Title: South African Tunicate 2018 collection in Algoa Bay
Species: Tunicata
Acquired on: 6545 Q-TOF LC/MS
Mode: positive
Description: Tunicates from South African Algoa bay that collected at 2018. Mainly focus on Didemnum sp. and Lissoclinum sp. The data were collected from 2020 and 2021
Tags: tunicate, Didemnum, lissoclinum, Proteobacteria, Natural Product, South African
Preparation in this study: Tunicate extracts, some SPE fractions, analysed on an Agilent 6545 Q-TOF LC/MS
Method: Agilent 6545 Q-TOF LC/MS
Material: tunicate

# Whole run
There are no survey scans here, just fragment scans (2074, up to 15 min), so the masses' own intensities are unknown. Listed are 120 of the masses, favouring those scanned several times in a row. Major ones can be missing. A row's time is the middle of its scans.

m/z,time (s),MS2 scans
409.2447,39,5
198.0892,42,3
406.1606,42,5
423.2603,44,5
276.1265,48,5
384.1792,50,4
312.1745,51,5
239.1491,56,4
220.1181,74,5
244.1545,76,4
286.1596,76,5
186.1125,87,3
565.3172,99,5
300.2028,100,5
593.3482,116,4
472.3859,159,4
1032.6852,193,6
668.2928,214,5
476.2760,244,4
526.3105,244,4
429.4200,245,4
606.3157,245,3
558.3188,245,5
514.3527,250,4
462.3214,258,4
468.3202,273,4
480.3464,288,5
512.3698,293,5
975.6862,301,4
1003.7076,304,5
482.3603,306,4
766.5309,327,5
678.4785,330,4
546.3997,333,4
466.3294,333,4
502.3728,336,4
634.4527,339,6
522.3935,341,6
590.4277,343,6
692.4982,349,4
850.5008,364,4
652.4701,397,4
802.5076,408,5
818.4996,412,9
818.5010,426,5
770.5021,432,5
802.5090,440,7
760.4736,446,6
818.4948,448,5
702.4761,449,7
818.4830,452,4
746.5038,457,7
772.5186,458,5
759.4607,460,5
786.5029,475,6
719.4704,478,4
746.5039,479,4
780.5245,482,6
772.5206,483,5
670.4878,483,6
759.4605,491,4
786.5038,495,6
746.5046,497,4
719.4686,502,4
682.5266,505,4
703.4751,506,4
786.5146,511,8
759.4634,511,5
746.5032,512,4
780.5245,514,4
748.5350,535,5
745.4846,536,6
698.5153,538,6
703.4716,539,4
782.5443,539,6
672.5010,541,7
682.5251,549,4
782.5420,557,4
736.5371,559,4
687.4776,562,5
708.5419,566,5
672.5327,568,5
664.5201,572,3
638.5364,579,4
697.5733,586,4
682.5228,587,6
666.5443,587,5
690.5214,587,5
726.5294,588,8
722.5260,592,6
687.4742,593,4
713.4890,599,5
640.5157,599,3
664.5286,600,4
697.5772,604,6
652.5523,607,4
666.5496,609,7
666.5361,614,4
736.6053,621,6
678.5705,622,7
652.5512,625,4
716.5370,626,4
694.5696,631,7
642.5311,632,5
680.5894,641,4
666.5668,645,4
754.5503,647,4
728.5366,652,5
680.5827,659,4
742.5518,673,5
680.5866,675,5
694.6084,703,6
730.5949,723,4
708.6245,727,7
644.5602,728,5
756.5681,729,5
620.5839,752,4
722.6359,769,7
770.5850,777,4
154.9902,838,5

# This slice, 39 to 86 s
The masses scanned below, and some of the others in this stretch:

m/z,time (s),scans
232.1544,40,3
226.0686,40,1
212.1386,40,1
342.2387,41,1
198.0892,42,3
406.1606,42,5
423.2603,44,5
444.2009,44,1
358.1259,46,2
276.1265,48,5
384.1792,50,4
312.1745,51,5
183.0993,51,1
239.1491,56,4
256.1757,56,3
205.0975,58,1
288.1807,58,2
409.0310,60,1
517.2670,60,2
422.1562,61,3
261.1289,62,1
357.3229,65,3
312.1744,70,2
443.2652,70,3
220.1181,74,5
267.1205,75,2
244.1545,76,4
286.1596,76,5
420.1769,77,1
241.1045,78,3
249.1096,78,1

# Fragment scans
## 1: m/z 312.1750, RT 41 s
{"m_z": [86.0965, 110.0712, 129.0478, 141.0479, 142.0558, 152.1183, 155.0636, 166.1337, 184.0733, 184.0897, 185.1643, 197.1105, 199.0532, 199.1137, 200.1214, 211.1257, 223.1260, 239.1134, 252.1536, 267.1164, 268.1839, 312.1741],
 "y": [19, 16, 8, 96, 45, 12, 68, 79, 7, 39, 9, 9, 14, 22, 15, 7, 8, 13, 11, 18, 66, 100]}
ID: Mass differences fit CO2 to 268.1839, C2H7N to 267.1164, C2H4O2 to 252.1536. Fragments with one fitting formula: 86.0965 C5H12N+.

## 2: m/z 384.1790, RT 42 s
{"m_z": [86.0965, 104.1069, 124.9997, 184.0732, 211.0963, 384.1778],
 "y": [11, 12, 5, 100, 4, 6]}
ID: A weak lead: LPC 7:1;O, C15H30NO8P, [M+H]+.
Annotated peaks:
  86.0965 = C5H12N+
  104.1069 = C5H14NO+
  124.9997 = C2H6O4P+
  211.0963 = C11H15O4+
  384.1778 = precursor

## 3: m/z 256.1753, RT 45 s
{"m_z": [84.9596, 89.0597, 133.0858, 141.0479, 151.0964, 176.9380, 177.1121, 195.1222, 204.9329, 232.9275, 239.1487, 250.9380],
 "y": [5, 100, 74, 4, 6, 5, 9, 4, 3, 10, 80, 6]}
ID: C10H22O6, seen as [M+NH4]+; assigned to pentaethylene glycol, OCCOCCOCCOCCOCCO. Likely class: Organooxygen compounds.
Structure candidates for C10H22O6 [M+NH4]+, most likely first:
  pentaethylene glycol, OCCOCCOCCOCCOCCO (90%)
  other (10%)
Annotated peaks:
  89.0597 = C4H9O2+
  133.0858 = C6H13O3+
  151.0964 = C6H15O4+
  177.1121 = C8H17O4+
  195.1222 = C8H19O5+ (C2H7NO lost)
  239.1487 = C10H23O6+ (NH3 lost)

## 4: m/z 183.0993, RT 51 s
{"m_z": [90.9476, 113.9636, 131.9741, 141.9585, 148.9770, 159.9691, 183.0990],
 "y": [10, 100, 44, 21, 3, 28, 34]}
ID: Reads as inorganic or metal-containing ion.

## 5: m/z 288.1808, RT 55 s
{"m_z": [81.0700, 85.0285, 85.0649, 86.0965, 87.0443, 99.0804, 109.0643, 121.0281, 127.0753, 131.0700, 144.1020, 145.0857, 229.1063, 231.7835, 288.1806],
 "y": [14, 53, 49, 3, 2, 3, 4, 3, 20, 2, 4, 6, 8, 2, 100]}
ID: Level 3: CAR 7:1;O | C14H25NO5 | [M+H]+.
Annotated peaks:
  81.0700 = C6H9+
  85.0285 = C4H5O2+
  85.0649 = C5H9O+
  86.0965 = C5H12N+
  87.0443 = C4H7O2+
  99.0804 = C6H11O+
  109.0643 = C7H9O+
  121.0281 = C7H5O2+
  127.0753 = C7H11O2+
  144.1020 = C7H14NO2+
  145.0857 = C7H13O3+
  229.1063 = C11H17O5+ (C3H9N lost)
  288.1806 = precursor

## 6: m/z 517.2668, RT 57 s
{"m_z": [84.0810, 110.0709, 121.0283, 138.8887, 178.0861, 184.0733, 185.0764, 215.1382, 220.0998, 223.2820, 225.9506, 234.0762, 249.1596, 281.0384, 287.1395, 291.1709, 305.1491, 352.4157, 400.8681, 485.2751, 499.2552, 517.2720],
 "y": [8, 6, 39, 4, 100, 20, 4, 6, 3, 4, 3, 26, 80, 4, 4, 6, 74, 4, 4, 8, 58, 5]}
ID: Mass differences fit H2O to 499.2552. Fragments with one fitting formula: 110.0709 C5H8N3+, 84.0810 C5H10N+. Formula candidates: C24H42N2O8P+, score 0.10; C29H38N2NaO5+, score 0.08.

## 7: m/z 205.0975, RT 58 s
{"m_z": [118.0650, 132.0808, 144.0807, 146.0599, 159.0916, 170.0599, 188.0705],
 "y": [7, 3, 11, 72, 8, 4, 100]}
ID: Level 2: Tryptophan | C11H12N2O2 | [M+H]+ | NC(Cc1c[nH]c2ccccc12)C(=O)O Ambiguous: O=C(O)CNCc1c[nH]c2ccccc12 fits too. Belongs to Organoheterocyclic compounds > Indoles and derivatives.
Annotated peaks:
  118.0650 = C8H8N+ (C3H5NO2 lost)
  132.0808 = C9H10N+ (C2H3NO2 lost)
  144.0807 = C10H10N+ (CH3NO2 lost)
  146.0599 = C9H8NO+ (C2H5NO lost)
  159.0916 = C10H11N2+ (CH2O2 lost)
  170.0599 = C11H8NO+ (H2O + NH3 lost)
  188.0705 = C11H10NO2+ (NH3 lost)

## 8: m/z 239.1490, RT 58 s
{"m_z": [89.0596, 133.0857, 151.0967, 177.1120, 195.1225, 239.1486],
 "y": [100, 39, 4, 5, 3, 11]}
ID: This mass peaks at the same time as that of scan 3, and the two masses fit one molecule, C10H22O6, as [M+NH4]+ there and [M+H]+ here. [M+H]+ of C10H22O6, probably pentaethylene glycol, OCCOCCOCCOCCOCCO. Likely class: Organooxygen compounds.
Structure candidates for C10H22O6 [M+H]+, most likely first:
  pentaethylene glycol, OCCOCCOCCOCCOCCO (90%)
  other (10%)
Annotated peaks:
  89.0596 = C4H9O2+
  133.0857 = C6H13O3+
  177.1120 = C8H17O4+ (C2H6O2 lost)
  239.1486 = precursor

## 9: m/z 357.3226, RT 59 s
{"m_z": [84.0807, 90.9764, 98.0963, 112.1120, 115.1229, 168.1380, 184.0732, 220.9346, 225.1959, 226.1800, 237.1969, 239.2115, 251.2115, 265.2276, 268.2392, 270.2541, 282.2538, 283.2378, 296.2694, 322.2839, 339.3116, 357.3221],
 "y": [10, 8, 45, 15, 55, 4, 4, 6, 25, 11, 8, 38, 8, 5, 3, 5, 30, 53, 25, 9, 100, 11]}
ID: Tentative composition C19H41N4O2+.
Annotated peaks:
  84.0807 = C5H10N+
  98.0963 = C6H12N+
  112.1120 = C7H14N+
  115.1229 = C6H15N2+
  225.1959 = C13H25N2O+
  226.1800 = C13H24NO2+
  239.2115 = C14H27N2O+
  265.2276 = C16H29N2O+
  270.2541 = C15H32N3O+ (C4H9NO lost)
  282.2538 = C16H32N3O+ (C3H9NO lost)
  283.2378 = C16H31N2O2+ (C3H10N2 lost)
  296.2694 = C17H34N3O+ (C2H7NO lost)
  322.2839 = C19H36N3O+ (H2O + NH3 lost)
  339.3116 = C19H39N4O+ (H2O lost)
  357.3221 = precursor

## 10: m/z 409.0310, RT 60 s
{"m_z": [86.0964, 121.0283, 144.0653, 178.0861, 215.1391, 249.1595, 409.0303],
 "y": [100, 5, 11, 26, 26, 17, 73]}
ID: Fragments with one fitting formula: 144.0653 C6H10NO3+, 86.0964 C5H12N+.

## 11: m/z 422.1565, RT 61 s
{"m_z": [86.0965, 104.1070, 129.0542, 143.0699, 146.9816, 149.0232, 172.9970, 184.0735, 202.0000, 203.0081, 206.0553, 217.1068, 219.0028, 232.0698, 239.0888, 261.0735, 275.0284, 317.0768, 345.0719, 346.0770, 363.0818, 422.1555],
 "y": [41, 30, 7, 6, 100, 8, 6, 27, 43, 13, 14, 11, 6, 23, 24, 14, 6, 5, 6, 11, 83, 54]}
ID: A weak lead: LPC 7:1;O2, C15H30NO9P, [M+Na]+.
Annotated peaks:
  86.0965 = C5H12N+
  104.1070 = C5H14NO+
  129.0542 = C6H9O3+
  143.0699 = C7H11O3+
  146.9816 = C2H5NaO4P+
  149.0232 = C8H5O3+
  172.9970 = C4H7NaO4P+
  203.0081 = C5H9NaO5P+
  206.0553 = C5H14NNaO4P+
  217.1068 = C10H17O5+
  219.0028 = C5H9NaO6P+
  232.0698 = C7H16NNaO4P+
  239.0888 = C10H16NaO5+
  275.0284 = C8H13NaO7P+
  363.0818 = C12H21NaO9P+ (C3H9N lost)
  422.1555 = precursor

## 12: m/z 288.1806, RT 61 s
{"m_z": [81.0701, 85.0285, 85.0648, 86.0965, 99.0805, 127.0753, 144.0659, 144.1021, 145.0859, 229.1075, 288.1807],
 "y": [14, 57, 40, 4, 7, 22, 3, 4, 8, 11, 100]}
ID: CAR 7:1;O, C14H25NO5, [M+H]+; acylcarnitine by its class-specific fragments. Only the carbons, unsaturation and extra oxygens of the chain are known.
Annotated peaks:
  81.0701 = C6H9+
  85.0285 = C4H5O2+
  85.0648 = C5H9O+
  86.0965 = C5H12N+
  99.0805 = C6H11O+
  127.0753 = C7H11O2+
  144.0659 = C6H10NO3+
  144.1021 = C7H14NO2+
  145.0859 = C7H13O3+
  229.1075 = C11H17O5+ (C3H9N lost)
  288.1807 = precursor

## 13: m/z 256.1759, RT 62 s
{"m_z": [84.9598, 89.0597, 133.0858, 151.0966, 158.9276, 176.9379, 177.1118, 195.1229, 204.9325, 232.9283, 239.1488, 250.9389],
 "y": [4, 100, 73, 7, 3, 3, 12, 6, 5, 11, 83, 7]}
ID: C10H22O6, seen as [M+NH4]+; assigned to pentaethylene glycol, OCCOCCOCCOCCOCCO. Likely class: Organooxygen compounds.
Structure candidates for C10H22O6 [M+NH4]+, most likely first:
  pentaethylene glycol, OCCOCCOCCOCCOCCO (90%)
  other (10%)
Annotated peaks:
  89.0597 = C4H9O2+
  133.0858 = C6H13O3+
  151.0966 = C6H15O4+
  177.1118 = C8H17O4+
  195.1229 = C8H19O5+ (C2H7NO lost)
  239.1488 = C10H23O6+ (NH3 lost)

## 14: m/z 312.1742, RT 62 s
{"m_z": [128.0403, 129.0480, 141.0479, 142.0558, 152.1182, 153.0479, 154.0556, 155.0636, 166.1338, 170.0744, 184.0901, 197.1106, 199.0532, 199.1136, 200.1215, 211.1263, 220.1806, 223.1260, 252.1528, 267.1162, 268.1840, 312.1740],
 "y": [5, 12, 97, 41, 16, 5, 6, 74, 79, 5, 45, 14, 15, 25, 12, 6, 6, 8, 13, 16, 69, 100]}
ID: Mass differences fit CO2 to 268.1840, C2H7N to 267.1162, C2H4O2 to 252.1528. Formula candidates: C15H26N3O2S+, score 0.28.

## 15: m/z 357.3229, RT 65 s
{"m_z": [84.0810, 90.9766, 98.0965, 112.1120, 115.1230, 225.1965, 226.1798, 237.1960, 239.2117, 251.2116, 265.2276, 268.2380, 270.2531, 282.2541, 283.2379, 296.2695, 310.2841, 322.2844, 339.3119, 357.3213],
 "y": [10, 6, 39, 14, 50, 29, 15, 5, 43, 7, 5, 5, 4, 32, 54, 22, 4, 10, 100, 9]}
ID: Tentative composition C19H41N4O2+.
Annotated peaks:
  84.0810 = C5H10N+
  98.0965 = C6H12N+
  112.1120 = C7H14N+
  115.1230 = C6H15N2+
  225.1965 = C13H25N2O+
  226.1798 = C13H24NO2+
  239.2117 = C14H27N2O+
  265.2276 = C16H29N2O+
  268.2380 = C15H30N3O+ (C4H11NO lost)
  282.2541 = C16H32N3O+ (C3H9NO lost)
  283.2379 = C16H31N2O2+ (C3H10N2 lost)
  296.2695 = C17H34N3O+ (C2H7NO lost)
  310.2841 = C18H36N3O+ (CH5NO lost)
  322.2844 = C19H36N3O+ (H2O + NH3 lost)
  339.3119 = C19H39N4O+ (H2O lost)
  357.3213 = precursor

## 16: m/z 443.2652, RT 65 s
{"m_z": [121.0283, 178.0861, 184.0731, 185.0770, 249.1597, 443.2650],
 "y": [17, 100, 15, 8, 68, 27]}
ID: C24H35N4O4+; most likely C24H34N4O4 as [M+H]+. No structure assigned. Likely class: Benzene and substituted derivatives.
Structure candidates for C24H34N4O4 [M+H]+, most likely first:
  O=C(NCCCNCCCCNCCCNC(=O)c1ccccc1O)c1ccccc1O (23%)
  O=C(NCCCNCCCCNCCCNC(=O)c1ccc(O)cc1)c1ccc(O)cc1 (in silico) (9%)
  other (68%)
Annotated peaks:
  121.0283 = C7H5O2+
  178.0861 = C10H12NO2+
  249.1597 = C14H21N2O2+
  443.2650 = precursor

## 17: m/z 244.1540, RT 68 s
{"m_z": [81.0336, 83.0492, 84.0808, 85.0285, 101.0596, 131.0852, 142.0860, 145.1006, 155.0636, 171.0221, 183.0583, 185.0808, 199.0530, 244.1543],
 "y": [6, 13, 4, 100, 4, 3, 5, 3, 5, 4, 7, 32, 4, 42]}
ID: Level 3: CAR 5:1 | C12H21NO4 | [M+H]+.
Annotated peaks:
  81.0336 = C5H5O+
  83.0492 = C5H7O+
  85.0285 = C4H5O2+
  101.0596 = C5H9O2+
  142.0860 = C7H12NO2+
  185.0808 = C9H13O4+ (C3H9N lost)
  244.1543 = precursor

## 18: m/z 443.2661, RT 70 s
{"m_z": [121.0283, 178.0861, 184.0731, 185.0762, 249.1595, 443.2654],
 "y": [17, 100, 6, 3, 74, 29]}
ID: C24H35N4O4+; most likely C24H34N4O4 as [M+H]+. No structure assigned. Likely class: Benzene and substituted derivatives.
Structure candidates for C24H34N4O4 [M+H]+, most likely first:
  O=C(NCCCNCCCCNCCCNC(=O)c1ccccc1O)c1ccccc1O (23%)
  O=C(NCCCNCCCCNCCCNC(=O)c1ccc(O)cc1)c1ccc(O)cc1 (in silico) (9%)
  other (68%)
Annotated peaks:
  121.0283 = C7H5O2+
  178.0861 = C10H12NO2+
  249.1595 = C14H21N2O2+
  443.2654 = precursor

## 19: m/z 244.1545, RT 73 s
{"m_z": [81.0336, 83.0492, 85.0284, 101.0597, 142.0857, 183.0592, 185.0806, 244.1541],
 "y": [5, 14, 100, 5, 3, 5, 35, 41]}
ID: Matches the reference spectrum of CAR 5:1: C12H22NO4, ion [M]+. Class: acylcarnitine.
Annotated peaks:
  83.0492 = C5H7O+
  85.0284 = C4H5O2+
  101.0597 = C5H9O2+
  185.0806 = C9H13O4+ (C3H9N lost)
  244.1541 = precursor

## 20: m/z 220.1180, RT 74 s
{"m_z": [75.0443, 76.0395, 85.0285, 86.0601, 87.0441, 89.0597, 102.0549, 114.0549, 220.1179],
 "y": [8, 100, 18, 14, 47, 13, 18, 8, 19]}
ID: C9H18NO5+; most likely C9H17NO5 as [M+H]+. No structure assigned.
Annotated peaks:
  75.0443 = C3H7O2+
  76.0395 = C2H6NO2+
  85.0285 = C4H5O2+
  86.0601 = C4H8NO+
  87.0441 = C4H7O2+
  89.0597 = C4H9O2+
  102.0549 = C4H8NO2+
  114.0549 = C5H8NO2+
  220.1179 = precursor

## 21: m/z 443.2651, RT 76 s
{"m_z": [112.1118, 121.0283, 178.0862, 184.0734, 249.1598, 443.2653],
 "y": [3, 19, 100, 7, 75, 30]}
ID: C24H35N4O4+; most likely C24H34N4O4 as [M+H]+. No structure assigned. Likely class: Benzene and substituted derivatives.
Structure candidates for C24H34N4O4 [M+H]+, most likely first:
  O=C(NCCCNCCCCNCCCNC(=O)c1ccccc1O)c1ccccc1O (23%)
  O=C(NCCCNCCCCNCCCNC(=O)c1ccc(O)cc1)c1ccc(O)cc1 (in silico) (9%)
  other (68%)
Annotated peaks:
  121.0283 = C7H5O2+
  178.0862 = C10H12NO2+
  249.1598 = C14H21N2O2+
  443.2653 = precursor

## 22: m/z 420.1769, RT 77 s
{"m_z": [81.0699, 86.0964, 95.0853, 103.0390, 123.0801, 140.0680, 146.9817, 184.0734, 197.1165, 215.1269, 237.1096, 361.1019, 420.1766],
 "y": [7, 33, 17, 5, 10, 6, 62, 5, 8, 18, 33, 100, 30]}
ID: Tentatively CCCCCC(=O)OCC(COP(=O)([O-])OCC[N+](C)(C)C)OC(C)=O or a related isomer (C16H32NO8P, [M+Na]+).
Annotated peaks:
  81.0699 = C6H9+
  86.0964 = C5H12N+
  95.0853 = C7H11+
  103.0390 = C4H7O3+
  123.0801 = C8H11O+
  140.0680 = C5H11NNaO2+
  146.9817 = C2H5NaO4P+
  197.1165 = C11H17O3+
  215.1269 = C11H19O4+
  237.1096 = C11H18NaO4+
  361.1019 = C13H23NaO8P+ (C3H9N lost)
  420.1766 = precursor

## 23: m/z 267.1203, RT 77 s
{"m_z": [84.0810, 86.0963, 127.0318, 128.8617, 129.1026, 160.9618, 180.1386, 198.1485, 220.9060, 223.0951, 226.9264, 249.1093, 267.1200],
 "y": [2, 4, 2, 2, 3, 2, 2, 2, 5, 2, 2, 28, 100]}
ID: Mass differences fit H2O to 249.1093. Formula candidates: C10H15N6O3+, score 0.61. The first would be C10H14N6O3 as [M+H]+. Assuming C10H15N6O3+: assigned product ions: 249.1093 C10H13N6O2+, 129.1026 C6H13N2O+, 86.0963 C5H12N+, 84.0810 C5H10N+.

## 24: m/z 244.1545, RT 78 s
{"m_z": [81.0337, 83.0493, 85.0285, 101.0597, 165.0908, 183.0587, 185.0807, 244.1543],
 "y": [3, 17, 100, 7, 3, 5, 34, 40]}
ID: CAR 5:1, C12H22NO4, [M]+ (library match). (acylcarnitine).
Annotated peaks:
  83.0493 = C5H7O+
  85.0285 = C4H5O2+
  101.0597 = C5H9O2+
  185.0807 = C9H13O4+ (C3H9N lost)
  244.1543 = precursor

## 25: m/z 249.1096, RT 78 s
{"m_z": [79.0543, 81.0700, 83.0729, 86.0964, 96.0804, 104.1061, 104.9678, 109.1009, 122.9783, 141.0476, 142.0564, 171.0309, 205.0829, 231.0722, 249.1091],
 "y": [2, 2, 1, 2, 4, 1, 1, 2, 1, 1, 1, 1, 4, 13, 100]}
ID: Fragments with one fitting formula: 109.1009 C8H13+, 104.1061 C5H14NO+, 96.0804 C6H10N+, 86.0964 C5H12N+, 81.0700 C6H9+, 79.0543 C6H7+.

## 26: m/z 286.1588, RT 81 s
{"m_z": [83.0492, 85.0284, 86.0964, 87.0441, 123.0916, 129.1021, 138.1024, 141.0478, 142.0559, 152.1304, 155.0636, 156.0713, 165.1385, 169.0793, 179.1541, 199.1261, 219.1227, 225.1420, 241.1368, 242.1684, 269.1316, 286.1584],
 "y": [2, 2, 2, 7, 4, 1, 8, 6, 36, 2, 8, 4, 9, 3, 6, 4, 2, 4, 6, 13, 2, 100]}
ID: Mass differences fit CO2 to 242.1684, CH3NO to 241.1368. Formula candidates: C13H24N3O2S+, score 0.71. The first would be C13H23N3O2S as [M+H]+. Assuming C13H24N3O2S+: fragments: 269.1316 C13H21N2O2S+, 242.1684 C12H24N3S+, 241.1368 C12H21N2OS+, 225.1420 C12H21N2S+, 199.1261 C10H19N2S+, 179.1541 C11H19N2+, 169.0793 C8H13N2S+, 165.1385 C10H17N2+, 155.0636 C7H11N2S+, 141.0478 C6H9N2S+, 138.1024 C7H12N3+, 123.0916 C7H11N2+, 87.0441 C4H7O2+, 86.0964 C5H12N+, 85.0284 C4H5O2+, 83.0492 C5H7O+.

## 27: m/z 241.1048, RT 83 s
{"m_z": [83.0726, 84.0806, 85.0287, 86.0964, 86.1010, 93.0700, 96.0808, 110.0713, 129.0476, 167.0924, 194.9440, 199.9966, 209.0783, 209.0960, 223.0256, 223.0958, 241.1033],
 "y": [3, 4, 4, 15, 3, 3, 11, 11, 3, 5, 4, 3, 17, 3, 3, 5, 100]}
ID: Mass differences fit CH4O to 209.0783. Fragments with one fitting formula: 96.0808 C6H10N+, 86.0964 C5H12N+, 85.0287 C4H5O2+, 84.0806 C5H10N+.

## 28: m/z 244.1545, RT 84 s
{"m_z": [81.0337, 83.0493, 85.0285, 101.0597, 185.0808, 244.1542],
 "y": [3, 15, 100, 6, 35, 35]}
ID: Lipid CAR 5:1 (C12H22NO4, [M]+), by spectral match. Belongs to acylcarnitine.
Annotated peaks:
  83.0493 = C5H7O+
  85.0285 = C4H5O2+
  101.0597 = C5H9O2+
  185.0808 = C9H13O4+ (C3H9N lost)
  244.1542 = precursor

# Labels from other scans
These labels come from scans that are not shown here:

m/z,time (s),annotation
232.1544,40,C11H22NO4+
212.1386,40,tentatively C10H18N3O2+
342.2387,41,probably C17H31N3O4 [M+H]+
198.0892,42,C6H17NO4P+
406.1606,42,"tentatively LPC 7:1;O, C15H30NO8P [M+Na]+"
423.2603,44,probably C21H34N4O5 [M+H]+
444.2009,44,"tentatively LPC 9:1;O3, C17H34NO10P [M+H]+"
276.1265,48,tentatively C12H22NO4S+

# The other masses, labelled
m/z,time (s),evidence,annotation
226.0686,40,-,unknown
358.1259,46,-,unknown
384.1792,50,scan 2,"tentatively LPC 7:1;O, C15H30NO8P [M+H]+"
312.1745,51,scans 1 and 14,unknown
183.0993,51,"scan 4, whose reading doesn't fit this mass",unknown
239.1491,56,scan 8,"likely pentaethylene glycol, C10H22O6 [M+H]+, usually a lab contaminant"
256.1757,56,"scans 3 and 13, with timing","probably [M+NH4]+ of the molecule that gives 239.1491 (likely pentaethylene glycol), usually a lab contaminant"
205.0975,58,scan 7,"putatively Tryptophan or an isomer, C11H12N2O2 [M+H]+"
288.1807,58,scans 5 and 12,"CAR 7:1;O, C14H25NO5 [M+H]+"
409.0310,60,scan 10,unknown
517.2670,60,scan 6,unknown
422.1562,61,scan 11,"tentatively LPC 7:1;O2, C15H30NO9P [M+Na]+"
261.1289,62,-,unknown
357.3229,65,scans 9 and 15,tentatively C19H41N4O2+
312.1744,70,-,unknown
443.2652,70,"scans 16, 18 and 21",probably C24H34N4O4 [M+H]+
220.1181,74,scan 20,probably C9H17NO5 [M+H]+
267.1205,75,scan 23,unknown
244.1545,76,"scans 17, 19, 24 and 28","CAR 5:1, C12H21NO4 [M+H]+"
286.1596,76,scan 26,unknown
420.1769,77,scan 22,"tentatively CCCCCC(=O)OCC(COP(=O)([O-])OCC[N+](C)(C)C)OC(C)=O or an isomer, C16H32NO8P [M+Na]+"
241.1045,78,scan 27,unknown
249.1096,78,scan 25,unknown

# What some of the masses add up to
- At 56 s, 2 masses probably come from one molecule, likely pentaethylene glycol (C10H22O6), usually a lab contaminant: 239.1491 [M+H]+ and 256.1757 [M+NH4]+.